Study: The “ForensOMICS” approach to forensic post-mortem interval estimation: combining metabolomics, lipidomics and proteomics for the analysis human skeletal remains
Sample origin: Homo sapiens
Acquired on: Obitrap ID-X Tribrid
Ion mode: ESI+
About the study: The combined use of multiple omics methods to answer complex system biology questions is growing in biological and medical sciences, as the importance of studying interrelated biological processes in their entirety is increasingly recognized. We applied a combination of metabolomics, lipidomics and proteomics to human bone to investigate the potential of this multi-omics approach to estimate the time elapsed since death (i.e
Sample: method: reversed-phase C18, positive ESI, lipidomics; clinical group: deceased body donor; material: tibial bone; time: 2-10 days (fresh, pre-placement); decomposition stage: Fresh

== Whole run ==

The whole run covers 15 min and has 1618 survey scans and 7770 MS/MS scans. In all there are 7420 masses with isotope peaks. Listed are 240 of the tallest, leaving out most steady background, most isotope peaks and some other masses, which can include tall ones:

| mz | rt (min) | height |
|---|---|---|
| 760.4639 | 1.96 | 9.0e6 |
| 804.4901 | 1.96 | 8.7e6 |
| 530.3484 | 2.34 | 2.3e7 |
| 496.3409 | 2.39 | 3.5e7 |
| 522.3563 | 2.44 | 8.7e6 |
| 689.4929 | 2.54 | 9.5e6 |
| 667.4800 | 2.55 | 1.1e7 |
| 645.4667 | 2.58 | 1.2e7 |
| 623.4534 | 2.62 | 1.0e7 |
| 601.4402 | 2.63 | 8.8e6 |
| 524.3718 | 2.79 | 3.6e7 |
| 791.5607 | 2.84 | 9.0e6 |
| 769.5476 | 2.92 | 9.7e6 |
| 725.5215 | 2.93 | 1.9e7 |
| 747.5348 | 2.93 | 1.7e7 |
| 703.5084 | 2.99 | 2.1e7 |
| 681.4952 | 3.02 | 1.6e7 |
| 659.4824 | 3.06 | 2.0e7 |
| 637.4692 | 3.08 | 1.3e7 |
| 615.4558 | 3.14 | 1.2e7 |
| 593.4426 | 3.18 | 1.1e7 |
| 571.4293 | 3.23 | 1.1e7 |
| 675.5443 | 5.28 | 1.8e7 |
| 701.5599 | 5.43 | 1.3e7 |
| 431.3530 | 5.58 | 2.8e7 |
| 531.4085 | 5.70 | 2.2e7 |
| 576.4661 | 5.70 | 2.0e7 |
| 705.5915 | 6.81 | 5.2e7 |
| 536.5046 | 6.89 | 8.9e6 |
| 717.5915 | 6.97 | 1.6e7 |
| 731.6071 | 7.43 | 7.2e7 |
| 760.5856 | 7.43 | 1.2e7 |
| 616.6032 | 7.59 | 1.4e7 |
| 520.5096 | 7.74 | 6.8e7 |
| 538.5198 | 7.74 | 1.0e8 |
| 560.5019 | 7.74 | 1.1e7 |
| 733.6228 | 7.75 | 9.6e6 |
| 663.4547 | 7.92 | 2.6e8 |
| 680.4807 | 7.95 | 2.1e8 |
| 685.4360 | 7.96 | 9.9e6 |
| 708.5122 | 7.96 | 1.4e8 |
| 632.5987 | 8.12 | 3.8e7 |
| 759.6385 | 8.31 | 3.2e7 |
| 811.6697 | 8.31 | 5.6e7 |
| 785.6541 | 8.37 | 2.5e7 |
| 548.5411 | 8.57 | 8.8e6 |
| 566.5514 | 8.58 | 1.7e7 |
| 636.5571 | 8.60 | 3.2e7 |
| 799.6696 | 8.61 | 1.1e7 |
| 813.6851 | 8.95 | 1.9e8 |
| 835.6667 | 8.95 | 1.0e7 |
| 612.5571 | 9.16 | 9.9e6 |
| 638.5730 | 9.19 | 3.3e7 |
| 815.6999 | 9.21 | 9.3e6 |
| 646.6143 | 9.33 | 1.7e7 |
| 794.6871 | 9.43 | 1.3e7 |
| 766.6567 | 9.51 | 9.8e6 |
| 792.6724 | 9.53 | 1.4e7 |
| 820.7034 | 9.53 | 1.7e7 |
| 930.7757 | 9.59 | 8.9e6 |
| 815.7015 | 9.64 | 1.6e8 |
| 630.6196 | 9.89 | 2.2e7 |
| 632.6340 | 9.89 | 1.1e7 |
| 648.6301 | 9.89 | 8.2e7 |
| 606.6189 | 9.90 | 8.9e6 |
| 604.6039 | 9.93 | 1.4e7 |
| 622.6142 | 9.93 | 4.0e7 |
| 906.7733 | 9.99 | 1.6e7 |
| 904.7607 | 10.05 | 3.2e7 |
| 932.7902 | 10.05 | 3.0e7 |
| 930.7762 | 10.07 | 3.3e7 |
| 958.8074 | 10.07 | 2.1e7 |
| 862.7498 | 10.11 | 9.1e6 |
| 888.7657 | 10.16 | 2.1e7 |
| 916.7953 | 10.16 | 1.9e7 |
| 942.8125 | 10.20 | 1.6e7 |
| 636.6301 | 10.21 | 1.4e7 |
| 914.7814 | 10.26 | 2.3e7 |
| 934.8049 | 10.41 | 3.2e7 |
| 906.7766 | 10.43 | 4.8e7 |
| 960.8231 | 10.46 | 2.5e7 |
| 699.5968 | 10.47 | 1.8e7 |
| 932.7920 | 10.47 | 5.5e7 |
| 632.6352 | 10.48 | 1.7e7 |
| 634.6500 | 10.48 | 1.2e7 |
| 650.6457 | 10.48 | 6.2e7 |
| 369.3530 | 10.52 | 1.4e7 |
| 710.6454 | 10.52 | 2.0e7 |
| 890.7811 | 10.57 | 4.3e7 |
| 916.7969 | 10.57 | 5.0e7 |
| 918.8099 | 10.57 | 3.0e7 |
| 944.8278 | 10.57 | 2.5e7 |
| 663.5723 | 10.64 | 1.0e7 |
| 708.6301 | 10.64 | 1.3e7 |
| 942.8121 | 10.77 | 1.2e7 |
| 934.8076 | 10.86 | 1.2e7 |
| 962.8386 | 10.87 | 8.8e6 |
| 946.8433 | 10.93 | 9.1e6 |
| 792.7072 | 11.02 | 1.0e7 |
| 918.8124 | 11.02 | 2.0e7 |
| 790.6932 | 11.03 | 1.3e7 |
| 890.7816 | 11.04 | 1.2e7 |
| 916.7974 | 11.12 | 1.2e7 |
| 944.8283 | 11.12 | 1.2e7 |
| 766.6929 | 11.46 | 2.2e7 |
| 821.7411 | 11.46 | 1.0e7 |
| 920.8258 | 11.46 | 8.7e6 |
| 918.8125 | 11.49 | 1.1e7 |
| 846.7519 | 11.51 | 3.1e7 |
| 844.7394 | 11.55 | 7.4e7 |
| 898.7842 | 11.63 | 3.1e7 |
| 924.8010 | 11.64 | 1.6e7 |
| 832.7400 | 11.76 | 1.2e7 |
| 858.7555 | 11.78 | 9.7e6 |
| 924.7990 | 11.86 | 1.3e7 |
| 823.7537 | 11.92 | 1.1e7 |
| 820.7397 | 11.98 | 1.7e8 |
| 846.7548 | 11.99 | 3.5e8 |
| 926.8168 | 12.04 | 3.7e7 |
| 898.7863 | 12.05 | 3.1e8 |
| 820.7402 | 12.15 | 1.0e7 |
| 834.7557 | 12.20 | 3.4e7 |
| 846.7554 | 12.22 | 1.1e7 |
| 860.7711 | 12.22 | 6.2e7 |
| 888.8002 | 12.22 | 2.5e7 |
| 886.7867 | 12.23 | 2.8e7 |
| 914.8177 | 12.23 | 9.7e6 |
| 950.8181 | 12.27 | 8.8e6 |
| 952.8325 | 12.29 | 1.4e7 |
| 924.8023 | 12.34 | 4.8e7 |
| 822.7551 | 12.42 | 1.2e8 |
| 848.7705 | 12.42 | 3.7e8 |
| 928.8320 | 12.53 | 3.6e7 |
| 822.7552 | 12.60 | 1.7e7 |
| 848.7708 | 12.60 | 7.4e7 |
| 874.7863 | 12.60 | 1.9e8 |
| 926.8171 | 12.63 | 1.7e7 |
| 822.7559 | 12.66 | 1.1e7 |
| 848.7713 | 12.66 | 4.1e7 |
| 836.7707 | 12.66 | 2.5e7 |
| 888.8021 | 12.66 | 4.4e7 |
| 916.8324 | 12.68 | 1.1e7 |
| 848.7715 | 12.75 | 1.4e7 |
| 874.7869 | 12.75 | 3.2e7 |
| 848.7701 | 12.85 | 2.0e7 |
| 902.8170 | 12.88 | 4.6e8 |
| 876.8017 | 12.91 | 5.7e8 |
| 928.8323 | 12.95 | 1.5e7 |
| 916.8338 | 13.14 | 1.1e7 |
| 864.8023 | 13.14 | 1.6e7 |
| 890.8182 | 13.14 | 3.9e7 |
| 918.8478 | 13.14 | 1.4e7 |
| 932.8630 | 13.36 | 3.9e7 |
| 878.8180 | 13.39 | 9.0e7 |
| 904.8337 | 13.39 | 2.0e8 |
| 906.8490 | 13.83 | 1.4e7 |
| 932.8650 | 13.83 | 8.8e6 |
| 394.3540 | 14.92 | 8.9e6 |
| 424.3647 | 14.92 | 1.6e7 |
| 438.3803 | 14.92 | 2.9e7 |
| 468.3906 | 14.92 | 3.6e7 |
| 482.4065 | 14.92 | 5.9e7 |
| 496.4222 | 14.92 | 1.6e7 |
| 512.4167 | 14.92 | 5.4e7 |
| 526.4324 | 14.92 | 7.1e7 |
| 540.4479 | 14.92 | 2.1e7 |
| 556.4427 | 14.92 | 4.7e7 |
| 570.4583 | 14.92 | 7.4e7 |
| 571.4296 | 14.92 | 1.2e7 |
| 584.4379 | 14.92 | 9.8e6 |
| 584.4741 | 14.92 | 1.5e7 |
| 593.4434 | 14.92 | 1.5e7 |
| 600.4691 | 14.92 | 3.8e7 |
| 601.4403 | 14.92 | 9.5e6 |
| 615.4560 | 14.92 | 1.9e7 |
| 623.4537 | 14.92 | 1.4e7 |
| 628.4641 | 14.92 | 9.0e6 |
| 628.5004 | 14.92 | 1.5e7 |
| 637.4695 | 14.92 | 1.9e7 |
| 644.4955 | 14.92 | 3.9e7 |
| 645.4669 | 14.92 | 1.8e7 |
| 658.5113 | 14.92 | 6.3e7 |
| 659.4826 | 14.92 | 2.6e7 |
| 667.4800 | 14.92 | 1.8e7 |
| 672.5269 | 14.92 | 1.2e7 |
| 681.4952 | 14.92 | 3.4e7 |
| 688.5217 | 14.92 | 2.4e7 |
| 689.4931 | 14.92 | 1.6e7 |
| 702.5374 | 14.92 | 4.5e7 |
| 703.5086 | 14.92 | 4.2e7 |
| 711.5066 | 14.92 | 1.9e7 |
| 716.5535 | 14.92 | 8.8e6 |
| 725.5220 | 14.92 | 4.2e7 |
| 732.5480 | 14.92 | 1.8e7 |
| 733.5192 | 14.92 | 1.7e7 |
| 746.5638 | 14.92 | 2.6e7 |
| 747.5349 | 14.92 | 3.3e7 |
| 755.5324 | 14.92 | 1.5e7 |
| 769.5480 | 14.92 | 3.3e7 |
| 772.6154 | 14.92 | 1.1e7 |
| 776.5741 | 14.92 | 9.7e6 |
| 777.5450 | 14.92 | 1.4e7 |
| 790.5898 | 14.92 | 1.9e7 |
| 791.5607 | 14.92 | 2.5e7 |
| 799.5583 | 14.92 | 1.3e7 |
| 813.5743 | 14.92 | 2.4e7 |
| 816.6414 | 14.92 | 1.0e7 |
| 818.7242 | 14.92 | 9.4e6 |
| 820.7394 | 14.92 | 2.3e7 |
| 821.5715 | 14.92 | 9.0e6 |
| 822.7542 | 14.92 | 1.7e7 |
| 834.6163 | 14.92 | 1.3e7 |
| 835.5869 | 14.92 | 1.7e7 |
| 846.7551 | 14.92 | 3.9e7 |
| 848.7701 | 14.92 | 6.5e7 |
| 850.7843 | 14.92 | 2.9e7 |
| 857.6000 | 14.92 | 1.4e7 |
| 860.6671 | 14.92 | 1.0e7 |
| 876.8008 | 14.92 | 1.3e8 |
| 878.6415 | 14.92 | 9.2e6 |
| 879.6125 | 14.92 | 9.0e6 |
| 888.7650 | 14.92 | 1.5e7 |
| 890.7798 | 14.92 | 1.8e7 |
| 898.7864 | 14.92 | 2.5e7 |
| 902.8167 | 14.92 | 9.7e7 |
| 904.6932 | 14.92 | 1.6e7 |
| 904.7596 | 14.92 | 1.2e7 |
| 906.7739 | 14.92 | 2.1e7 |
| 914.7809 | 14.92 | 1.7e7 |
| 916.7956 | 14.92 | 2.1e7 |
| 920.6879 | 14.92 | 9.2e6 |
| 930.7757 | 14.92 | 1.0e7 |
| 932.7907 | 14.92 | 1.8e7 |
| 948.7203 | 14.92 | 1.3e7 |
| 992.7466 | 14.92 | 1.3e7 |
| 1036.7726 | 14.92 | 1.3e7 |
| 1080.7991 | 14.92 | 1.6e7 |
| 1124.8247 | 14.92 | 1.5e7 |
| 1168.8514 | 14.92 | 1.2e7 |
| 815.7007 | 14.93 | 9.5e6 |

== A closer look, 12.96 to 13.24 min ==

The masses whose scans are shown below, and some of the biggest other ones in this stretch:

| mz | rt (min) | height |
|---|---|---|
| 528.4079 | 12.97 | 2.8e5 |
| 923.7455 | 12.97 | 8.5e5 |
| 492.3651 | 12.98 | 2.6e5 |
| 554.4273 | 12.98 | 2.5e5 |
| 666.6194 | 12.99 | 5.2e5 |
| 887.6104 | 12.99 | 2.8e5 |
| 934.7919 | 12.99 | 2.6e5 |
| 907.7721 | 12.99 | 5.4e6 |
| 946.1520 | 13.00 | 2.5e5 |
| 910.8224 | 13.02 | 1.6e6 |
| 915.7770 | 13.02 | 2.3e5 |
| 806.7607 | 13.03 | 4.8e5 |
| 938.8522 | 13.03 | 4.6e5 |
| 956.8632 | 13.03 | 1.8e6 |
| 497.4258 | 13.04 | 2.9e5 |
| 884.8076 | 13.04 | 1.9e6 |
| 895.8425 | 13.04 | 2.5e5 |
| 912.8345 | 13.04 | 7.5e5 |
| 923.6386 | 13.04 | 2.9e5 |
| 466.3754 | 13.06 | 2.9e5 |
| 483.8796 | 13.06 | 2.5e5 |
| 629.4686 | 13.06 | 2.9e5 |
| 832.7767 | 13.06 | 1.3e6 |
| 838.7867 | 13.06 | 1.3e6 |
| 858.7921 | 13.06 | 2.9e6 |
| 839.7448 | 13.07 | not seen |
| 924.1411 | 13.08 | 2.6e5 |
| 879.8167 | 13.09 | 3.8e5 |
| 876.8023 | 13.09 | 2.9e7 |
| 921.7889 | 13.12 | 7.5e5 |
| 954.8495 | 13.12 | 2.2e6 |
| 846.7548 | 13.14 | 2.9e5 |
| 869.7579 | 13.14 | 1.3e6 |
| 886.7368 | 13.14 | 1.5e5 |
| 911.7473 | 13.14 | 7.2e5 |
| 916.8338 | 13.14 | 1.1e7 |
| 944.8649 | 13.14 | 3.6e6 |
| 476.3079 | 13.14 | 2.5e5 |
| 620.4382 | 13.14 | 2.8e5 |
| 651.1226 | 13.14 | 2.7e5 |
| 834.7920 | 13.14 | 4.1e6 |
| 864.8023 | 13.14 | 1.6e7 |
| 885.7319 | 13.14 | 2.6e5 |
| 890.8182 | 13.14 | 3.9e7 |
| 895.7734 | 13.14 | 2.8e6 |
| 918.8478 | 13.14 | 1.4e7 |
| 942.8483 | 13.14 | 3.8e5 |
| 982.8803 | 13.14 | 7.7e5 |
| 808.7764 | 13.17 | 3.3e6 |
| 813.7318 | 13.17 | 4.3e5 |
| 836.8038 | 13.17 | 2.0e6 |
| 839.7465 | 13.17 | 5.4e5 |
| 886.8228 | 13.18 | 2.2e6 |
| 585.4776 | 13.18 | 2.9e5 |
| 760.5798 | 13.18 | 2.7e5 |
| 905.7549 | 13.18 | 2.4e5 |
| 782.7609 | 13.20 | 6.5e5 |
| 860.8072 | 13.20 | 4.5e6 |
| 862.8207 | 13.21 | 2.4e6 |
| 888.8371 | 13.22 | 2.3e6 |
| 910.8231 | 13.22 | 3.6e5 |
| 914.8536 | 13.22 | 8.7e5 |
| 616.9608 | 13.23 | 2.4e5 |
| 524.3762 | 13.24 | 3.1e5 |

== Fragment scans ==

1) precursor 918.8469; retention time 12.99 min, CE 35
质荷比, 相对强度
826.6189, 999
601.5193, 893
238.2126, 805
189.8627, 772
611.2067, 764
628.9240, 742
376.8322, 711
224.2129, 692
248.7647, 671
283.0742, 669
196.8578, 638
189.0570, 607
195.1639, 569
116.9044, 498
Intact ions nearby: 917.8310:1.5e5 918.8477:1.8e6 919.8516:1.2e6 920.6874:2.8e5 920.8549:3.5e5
Tentative composition C58H112NO6+. A better scan would help confirm this. Some main peaks are unassigned, so the spectrum may be mixed.

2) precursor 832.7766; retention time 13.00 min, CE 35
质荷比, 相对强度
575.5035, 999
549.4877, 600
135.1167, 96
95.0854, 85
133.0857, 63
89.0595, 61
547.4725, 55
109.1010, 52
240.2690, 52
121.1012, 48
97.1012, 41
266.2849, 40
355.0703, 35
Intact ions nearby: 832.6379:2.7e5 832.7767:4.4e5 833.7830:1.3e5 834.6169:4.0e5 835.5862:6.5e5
C53H102NO5+; most likely C53H98O5 as [M+NH4]+. No structure assigned. Likely class: Glycerolipids.
Fragment ions:
575.5035 C37H67O4+
549.4877 C35H65O4+
547.4725 C35H63O4+
240.2690 C16H34N+
135.1167 C10H15+
121.1012 C9H13+
109.1010 C8H13+
97.1012 C7H13+
95.0854 C7H11+

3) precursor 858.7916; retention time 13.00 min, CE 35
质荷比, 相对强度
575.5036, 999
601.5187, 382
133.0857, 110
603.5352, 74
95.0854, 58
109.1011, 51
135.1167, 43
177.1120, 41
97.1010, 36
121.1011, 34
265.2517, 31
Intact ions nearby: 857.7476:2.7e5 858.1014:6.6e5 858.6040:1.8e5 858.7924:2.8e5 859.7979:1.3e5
Tentative composition C55H104NO5+.
Fragment ions:
603.5352 C39H71O4+
601.5187 C39H69O4+
575.5036 C37H67O4+
135.1167 C10H15+
109.1011 C8H13+
95.0854 C7H11+

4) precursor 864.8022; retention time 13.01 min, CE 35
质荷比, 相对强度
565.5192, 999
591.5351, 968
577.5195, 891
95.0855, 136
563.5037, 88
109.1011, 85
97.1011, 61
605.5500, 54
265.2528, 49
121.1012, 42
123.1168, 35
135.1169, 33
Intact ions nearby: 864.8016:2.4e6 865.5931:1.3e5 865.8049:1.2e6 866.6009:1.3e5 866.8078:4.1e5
triacylglycerol; TG 51:1; C54H102O6; [M+NH4]+.
Fragment ions:
605.5500 C39H73O4+
591.5351 C38H71O4+
577.5195 C37H69O4+
565.5192 C36H69O4+
563.5037 C36H67O4+
265.2528 C18H33O+
121.1012 C9H13+
109.1011 C8H13+
97.1011 C7H13+
95.0855 C7H11+

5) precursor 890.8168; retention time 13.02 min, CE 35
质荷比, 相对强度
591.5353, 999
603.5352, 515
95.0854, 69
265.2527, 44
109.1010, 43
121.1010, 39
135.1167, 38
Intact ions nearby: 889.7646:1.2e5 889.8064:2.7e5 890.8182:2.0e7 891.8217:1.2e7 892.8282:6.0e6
triacylglycerol; TG 53:2; C56H104O6; [M+NH4]+.
Fragment ions:
603.5352 C39H71O4+
591.5353 C38H71O4+
265.2527 C18H33O+
109.1010 C8H13+
95.0854 C7H11+

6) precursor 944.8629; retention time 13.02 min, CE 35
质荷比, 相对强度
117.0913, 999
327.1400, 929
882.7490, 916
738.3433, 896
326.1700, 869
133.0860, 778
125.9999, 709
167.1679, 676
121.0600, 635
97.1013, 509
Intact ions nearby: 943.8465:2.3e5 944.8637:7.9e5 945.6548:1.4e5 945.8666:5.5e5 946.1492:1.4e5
Tentative composition C60H114NO6+. A better scan would help confirm this.

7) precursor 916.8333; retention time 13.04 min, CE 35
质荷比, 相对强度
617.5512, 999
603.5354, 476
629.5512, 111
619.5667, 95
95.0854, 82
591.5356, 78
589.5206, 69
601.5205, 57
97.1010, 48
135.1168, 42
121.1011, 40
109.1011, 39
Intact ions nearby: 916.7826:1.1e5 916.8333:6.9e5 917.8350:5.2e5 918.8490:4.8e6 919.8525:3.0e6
Level 3: TG 55:3 | C58H106O6 | [M+NH4]+.
Fragment ions:
629.5512 C41H73O4+
619.5667 C40H75O4+
617.5512 C40H73O4+
603.5354 C39H71O4+
601.5205 C39H69O4+
591.5356 C38H71O4+
589.5206 C38H69O4+
135.1168 C10H15+
97.1010 C7H13+
95.0854 C7H11+

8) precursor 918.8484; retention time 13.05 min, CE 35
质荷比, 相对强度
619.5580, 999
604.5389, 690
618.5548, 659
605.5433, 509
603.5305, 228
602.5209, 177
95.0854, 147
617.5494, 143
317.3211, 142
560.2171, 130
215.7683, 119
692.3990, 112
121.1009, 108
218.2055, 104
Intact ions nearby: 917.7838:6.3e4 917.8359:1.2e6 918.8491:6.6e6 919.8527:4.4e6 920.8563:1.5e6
Ion formula C58H112NO6+; adduct and structure open.

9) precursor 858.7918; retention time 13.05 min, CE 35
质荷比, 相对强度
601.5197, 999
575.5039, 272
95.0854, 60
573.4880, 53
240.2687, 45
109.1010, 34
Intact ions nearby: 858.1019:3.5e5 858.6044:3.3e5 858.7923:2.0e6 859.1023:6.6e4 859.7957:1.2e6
C55H104NO5+; most likely C55H100O5 as [M+NH4]+. No structure assigned. Likely class: Glycerolipids.
Fragment ions:
601.5197 C39H69O4+
575.5039 C37H67O4+
573.4880 C37H65O4+
240.2687 C16H34N+
95.0854 C7H11+

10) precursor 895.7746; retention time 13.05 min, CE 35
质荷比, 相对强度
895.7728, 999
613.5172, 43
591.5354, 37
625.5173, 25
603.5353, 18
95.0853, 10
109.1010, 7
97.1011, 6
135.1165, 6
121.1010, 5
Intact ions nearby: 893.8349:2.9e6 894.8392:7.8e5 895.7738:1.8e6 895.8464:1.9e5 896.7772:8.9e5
Elutes with scan 5, and the two masses fit one molecule, C56H104O6, as [M+NH4]+ there and [M+Na]+ here. The ion is then C56H104NaO6+.
Fragment ions:
895.7728 C56H104NaO6+ (precursor)
625.5173 C39H70NaO4+
603.5353 C39H71O4+
591.5354 C38H71O4+
135.1165 C10H15+
121.1010 C9H13+
109.1010 C8H13+
97.1011 C7H13+
95.0853 C7H11+

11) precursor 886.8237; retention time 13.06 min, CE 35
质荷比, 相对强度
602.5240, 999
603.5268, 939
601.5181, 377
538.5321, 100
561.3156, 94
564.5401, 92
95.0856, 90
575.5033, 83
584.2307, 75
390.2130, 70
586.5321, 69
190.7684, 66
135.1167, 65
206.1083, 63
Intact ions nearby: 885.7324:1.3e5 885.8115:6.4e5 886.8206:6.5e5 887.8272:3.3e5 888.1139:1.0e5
Ion formula C57H108NO5+; adduct and structure open.

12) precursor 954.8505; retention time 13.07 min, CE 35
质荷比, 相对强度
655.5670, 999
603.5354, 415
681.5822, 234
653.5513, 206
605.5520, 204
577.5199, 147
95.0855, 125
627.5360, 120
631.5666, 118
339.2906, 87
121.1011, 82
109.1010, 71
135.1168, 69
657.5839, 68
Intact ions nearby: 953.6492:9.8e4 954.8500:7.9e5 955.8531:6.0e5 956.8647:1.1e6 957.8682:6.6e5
[M+NH4]+ of TG 58:5, C61H108O6 (rule-based lipid annotation).
Fragment ions:
681.5822 C45H77O4+
657.5839 C43H77O4+
655.5670 C43H75O4+
653.5513 C43H73O4+
631.5666 C41H75O4+
627.5360 C41H71O4+
605.5520 C39H73O4+
603.5354 C39H71O4+
577.5199 C37H69O4+
339.2906 C21H39O3+
135.1168 C10H15+
121.1011 C9H13+
109.1010 C8H13+
95.0855 C7H11+

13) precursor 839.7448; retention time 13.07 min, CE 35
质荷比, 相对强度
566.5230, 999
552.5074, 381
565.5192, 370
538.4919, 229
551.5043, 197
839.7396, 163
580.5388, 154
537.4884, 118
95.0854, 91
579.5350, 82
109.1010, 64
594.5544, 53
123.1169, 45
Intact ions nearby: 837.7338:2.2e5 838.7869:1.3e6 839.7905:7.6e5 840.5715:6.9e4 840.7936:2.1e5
Tentative composition C53H100NaO5+. Another ion of the same compound would help confirm this.

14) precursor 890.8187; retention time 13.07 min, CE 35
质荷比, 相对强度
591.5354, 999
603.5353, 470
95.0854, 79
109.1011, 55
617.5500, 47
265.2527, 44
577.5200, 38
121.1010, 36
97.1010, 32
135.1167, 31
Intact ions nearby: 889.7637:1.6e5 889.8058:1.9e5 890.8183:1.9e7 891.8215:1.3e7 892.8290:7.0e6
Level 3: TG 53:2 | C56H104O6 | [M+NH4]+.
Fragment ions:
617.5500 C40H73O4+
603.5353 C39H71O4+
591.5354 C38H71O4+
265.2527 C18H33O+
109.1011 C8H13+
95.0854 C7H11+

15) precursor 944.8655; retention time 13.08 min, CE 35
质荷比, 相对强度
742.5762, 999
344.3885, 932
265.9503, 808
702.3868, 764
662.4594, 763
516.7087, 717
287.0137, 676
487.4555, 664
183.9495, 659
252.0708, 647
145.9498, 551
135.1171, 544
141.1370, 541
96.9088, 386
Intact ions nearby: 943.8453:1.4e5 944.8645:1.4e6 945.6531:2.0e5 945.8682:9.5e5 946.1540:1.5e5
Tentative composition C60H114NO6+. Some main peaks are unassigned, so the spectrum may be mixed.

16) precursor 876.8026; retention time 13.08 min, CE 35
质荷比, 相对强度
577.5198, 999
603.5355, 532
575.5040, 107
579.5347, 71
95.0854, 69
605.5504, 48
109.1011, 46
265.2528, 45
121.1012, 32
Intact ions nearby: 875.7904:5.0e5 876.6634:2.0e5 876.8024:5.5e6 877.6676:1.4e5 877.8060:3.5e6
[M+NH4]+ of TG 52:2, C55H102O6 (rule-based lipid annotation).
Fragment ions:
605.5504 C39H73O4+
603.5355 C39H71O4+
579.5347 C37H71O4+
577.5198 C37H69O4+
575.5040 C37H67O4+
265.2528 C18H33O+
109.1011 C8H13+
95.0854 C7H11+

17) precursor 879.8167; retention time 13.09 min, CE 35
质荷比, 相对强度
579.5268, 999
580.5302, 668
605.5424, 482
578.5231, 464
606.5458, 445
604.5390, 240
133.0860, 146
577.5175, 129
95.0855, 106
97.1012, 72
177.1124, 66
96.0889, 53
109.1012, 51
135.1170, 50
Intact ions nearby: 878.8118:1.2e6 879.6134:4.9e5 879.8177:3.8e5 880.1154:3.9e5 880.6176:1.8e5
Tentative composition C54H107N2O6+. Another ion of the same compound would help confirm this. The spectrum may be mixed.

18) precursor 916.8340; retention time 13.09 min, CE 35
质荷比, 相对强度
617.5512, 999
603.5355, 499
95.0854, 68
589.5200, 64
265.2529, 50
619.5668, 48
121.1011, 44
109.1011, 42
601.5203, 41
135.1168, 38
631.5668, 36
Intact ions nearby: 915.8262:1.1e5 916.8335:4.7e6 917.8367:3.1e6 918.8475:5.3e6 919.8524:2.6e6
triacylglycerol; TG 55:3; C58H106O6; [M+NH4]+.
Fragment ions:
619.5668 C40H75O4+
617.5512 C40H73O4+
603.5355 C39H71O4+
601.5203 C39H69O4+
589.5200 C38H69O4+
265.2529 C18H33O+
121.1011 C9H13+
109.1011 C8H13+
95.0854 C7H11+

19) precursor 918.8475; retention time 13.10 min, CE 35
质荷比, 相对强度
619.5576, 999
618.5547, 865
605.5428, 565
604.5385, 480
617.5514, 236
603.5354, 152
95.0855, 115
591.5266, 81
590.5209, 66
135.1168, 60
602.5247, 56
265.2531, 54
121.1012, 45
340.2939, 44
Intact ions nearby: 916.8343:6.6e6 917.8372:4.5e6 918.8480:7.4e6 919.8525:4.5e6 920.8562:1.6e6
Ion formula C58H112NO6+; adduct and structure open.

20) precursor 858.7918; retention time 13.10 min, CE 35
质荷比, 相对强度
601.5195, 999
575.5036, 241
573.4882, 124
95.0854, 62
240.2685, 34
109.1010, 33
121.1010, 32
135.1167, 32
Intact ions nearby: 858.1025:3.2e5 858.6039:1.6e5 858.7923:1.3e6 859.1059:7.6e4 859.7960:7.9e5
Tentative composition C55H104NO5+.
Fragment ions:
601.5195 C39H69O4+
575.5036 C37H67O4+
573.4882 C37H65O4+
95.0854 C7H11+

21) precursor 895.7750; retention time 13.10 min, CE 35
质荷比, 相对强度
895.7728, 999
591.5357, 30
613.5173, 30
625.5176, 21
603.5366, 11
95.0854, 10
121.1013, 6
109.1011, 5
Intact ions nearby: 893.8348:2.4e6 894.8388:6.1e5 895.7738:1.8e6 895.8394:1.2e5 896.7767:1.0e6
Appears at about the same time as scan 5, and together they fit one molecule, C56H104O6, as [M+NH4]+ there and [M+Na]+ here. That would make the ion C56H104NaO6+.
Fragment ions:
895.7728 C56H104NaO6+ (precursor)
625.5176 C39H70NaO4+
603.5366 C39H71O4+
591.5357 C38H71O4+
121.1013 C9H13+
109.1011 C8H13+
95.0854 C7H11+

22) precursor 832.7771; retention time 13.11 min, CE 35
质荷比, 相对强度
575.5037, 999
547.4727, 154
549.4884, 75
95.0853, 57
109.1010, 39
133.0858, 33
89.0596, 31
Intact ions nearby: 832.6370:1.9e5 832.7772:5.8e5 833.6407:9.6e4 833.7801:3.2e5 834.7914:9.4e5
C53H102NO5+; most likely C53H98O5 as [M+NH4]+. No structure assigned. Likely class: Glycerolipids.
Fragment ions:
575.5037 C37H67O4+
549.4884 C35H65O4+
547.4727 C35H63O4+
95.0853 C7H11+

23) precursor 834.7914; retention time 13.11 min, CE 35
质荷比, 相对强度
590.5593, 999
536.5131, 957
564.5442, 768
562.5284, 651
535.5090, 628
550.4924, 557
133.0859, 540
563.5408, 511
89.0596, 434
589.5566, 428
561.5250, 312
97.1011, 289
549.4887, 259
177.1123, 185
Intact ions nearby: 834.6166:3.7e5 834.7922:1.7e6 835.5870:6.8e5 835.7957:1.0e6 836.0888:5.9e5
Ion formula C53H104NO5+; adduct and structure open.

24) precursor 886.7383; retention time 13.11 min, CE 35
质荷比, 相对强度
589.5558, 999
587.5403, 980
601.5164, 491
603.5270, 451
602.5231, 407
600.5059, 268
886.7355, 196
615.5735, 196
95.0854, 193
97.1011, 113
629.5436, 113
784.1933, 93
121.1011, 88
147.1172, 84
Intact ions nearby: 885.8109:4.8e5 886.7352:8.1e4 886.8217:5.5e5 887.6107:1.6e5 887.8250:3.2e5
Fragments with one fitting formula: 147.1172 C11H15+, 121.1011 C9H13+, 97.1011 C7H13+, 95.0854 C7H11+. The spectrum may be mixed.

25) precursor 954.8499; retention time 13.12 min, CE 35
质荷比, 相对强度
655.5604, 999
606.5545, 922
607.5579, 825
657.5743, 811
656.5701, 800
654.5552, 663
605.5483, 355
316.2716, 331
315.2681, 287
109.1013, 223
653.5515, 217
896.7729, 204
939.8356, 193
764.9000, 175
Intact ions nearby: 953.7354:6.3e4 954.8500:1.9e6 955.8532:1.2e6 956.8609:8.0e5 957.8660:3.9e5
Ion formula C61H112NO6+; adduct and structure open.

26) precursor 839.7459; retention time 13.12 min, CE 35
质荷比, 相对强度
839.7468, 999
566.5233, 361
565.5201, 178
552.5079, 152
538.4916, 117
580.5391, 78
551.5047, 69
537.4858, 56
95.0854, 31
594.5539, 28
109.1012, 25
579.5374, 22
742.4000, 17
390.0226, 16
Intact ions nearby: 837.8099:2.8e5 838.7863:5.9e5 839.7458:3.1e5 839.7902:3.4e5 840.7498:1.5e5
Ion formula C53H100NaO5+; adduct and structure open. Another ion of the same compound would help confirm this. The spectrum may be mixed.

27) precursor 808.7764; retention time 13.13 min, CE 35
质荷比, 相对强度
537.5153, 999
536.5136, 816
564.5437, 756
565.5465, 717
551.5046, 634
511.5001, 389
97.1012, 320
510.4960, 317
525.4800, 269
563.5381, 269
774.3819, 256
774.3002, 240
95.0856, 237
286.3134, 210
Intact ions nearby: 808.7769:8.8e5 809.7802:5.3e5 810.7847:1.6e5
Tentative composition C51H102NO5+.

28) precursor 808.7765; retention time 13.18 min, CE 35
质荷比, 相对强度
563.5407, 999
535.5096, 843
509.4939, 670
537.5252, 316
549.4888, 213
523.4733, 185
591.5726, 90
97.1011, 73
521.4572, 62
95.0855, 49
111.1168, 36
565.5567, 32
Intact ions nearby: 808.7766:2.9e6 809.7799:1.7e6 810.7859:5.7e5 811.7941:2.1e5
Tentative composition C51H102NO5+.
Fragment ions:
591.5726 C39H75O3+
563.5407 C37H71O3+
537.5252 C35H69O3+
535.5096 C35H67O3+
523.4733 C33H63O4+
509.4939 C33H65O3+
97.1011 C7H13+
95.0855 C7H11+

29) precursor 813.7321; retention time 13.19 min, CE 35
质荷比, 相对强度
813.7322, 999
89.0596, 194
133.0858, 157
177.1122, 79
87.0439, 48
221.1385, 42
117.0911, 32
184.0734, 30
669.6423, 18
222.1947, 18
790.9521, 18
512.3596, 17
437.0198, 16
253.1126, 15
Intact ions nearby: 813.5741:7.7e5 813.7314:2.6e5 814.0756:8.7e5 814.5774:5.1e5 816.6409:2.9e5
Tentative composition C51H98NaO5+. The spectrum may be mixed.
Fragment ions:
813.7322 C51H98NaO5+ (precursor)
117.0911 C6H13O2+
87.0439 C4H7O2+

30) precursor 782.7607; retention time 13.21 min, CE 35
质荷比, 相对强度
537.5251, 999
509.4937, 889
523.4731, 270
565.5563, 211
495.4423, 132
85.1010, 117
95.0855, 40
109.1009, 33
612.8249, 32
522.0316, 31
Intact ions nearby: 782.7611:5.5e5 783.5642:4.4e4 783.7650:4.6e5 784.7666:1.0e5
C49H100NO5+; most likely C49H96O5 as [M+NH4]+. No structure assigned. Likely class: Glycerolipids.
Fragment ions:
565.5563 C37H73O3+
537.5251 C35H69O3+
509.4937 C33H65O3+
95.0855 C7H11+
85.1010 C6H13+

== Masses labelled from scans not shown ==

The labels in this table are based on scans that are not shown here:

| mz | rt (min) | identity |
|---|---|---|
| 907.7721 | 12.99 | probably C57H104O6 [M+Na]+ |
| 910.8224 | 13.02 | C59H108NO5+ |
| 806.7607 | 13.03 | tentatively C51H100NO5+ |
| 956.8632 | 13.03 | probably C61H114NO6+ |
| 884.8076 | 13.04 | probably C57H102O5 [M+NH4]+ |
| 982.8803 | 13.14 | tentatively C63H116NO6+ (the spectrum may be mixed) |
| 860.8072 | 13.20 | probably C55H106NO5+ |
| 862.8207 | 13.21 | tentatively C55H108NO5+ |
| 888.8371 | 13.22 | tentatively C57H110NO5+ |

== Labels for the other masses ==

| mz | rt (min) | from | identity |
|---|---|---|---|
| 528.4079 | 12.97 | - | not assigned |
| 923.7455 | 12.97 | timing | probably [M+K]+ of the molecule that gives 907.7721 (C57H104O6) |
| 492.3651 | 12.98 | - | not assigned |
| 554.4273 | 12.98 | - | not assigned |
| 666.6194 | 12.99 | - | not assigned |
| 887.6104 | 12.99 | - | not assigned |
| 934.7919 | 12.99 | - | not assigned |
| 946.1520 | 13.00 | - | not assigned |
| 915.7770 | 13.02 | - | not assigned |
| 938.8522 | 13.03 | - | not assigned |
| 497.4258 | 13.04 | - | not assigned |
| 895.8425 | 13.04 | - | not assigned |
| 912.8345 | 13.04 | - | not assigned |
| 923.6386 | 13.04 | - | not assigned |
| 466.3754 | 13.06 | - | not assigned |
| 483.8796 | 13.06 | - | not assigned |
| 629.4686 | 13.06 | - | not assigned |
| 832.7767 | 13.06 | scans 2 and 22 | probably C53H98O5 [M+NH4]+ |
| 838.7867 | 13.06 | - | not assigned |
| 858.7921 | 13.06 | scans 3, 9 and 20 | probably C55H100O5 [M+NH4]+ |
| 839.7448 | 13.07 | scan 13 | tentatively C53H100NaO5+ (not in the survey scan, so doubtful) |
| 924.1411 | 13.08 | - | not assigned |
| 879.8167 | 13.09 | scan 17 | tentatively C54H107N2O6+ (the spectrum may be mixed) |
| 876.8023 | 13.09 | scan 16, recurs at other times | TG 52:2, C55H102O6 [M+NH4]+ (perhaps background, or a peak's tail) |
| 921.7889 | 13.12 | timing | probably [M+Na]+ of the molecule that gives 916.8338 (TG 55:3) |
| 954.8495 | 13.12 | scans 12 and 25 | TG 58:5, C61H108O6 [M+NH4]+ |
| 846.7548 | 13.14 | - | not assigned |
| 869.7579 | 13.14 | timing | probably [M+Na]+ of the molecule that gives 864.8023 (TG 51:1) |
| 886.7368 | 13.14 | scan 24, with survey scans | probably an isotope peak of 885.7319 |
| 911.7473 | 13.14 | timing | probably [M+K]+ of the molecule that gives 890.8182 (TG 53:2) |
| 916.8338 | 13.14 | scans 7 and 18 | TG 55:3, C58H106O6 [M+NH4]+ |
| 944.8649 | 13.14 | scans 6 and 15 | tentatively C60H114NO6+ |
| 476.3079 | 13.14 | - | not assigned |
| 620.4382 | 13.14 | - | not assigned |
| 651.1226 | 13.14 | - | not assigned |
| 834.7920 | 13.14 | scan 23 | probably C53H104NO5+ |
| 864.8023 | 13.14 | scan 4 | TG 51:1, C54H102O6 [M+NH4]+ |
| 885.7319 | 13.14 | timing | probably [M+K]+ of the molecule that gives 864.8023 (TG 51:1) |
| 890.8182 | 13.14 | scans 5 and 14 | TG 53:2, C56H104O6 [M+NH4]+ |
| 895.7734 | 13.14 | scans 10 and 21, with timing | probably [M+Na]+ of the molecule that gives 890.8182 (TG 53:2) |
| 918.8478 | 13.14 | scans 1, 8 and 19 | tentatively C58H112NO6+ (the spectrum may be mixed) |
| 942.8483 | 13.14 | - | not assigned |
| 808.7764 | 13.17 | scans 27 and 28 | tentatively C51H102NO5+ |
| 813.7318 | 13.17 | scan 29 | tentatively C51H98NaO5+ (the spectrum may be mixed) |
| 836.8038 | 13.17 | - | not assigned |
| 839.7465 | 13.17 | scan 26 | probably C53H100NaO5+ (the spectrum may be mixed) |
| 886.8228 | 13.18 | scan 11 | probably C57H108NO5+ |
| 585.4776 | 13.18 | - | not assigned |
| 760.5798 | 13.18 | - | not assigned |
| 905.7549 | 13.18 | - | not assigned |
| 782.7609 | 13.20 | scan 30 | probably C49H96O5 [M+NH4]+ |
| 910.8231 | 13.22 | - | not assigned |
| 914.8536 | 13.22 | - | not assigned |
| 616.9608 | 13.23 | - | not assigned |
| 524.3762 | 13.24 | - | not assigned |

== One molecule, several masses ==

- At 12.99 min, 2 masses probably come from one molecule, C57H104O6: 907.7721 [M+Na]+ and 923.7455 [M+K]+.
- At 13.14 min, 2 masses probably come from one molecule, TG 55:3 (C58H106O6): 916.8338 [M+NH4]+ and 921.7889 [M+Na]+.
- At 13.14 min, 3 masses probably come from one molecule, TG 53:2 (C56H104O6): 890.8182 [M+NH4]+, 895.7734 [M+Na]+ and 911.7473 [M+K]+.
- At 13.14 min, 3 masses probably come from one molecule, TG 51:1 (C54H102O6): 864.8023 [M+NH4]+, 869.7579 [M+Na]+ and 885.7319 [M+K]+.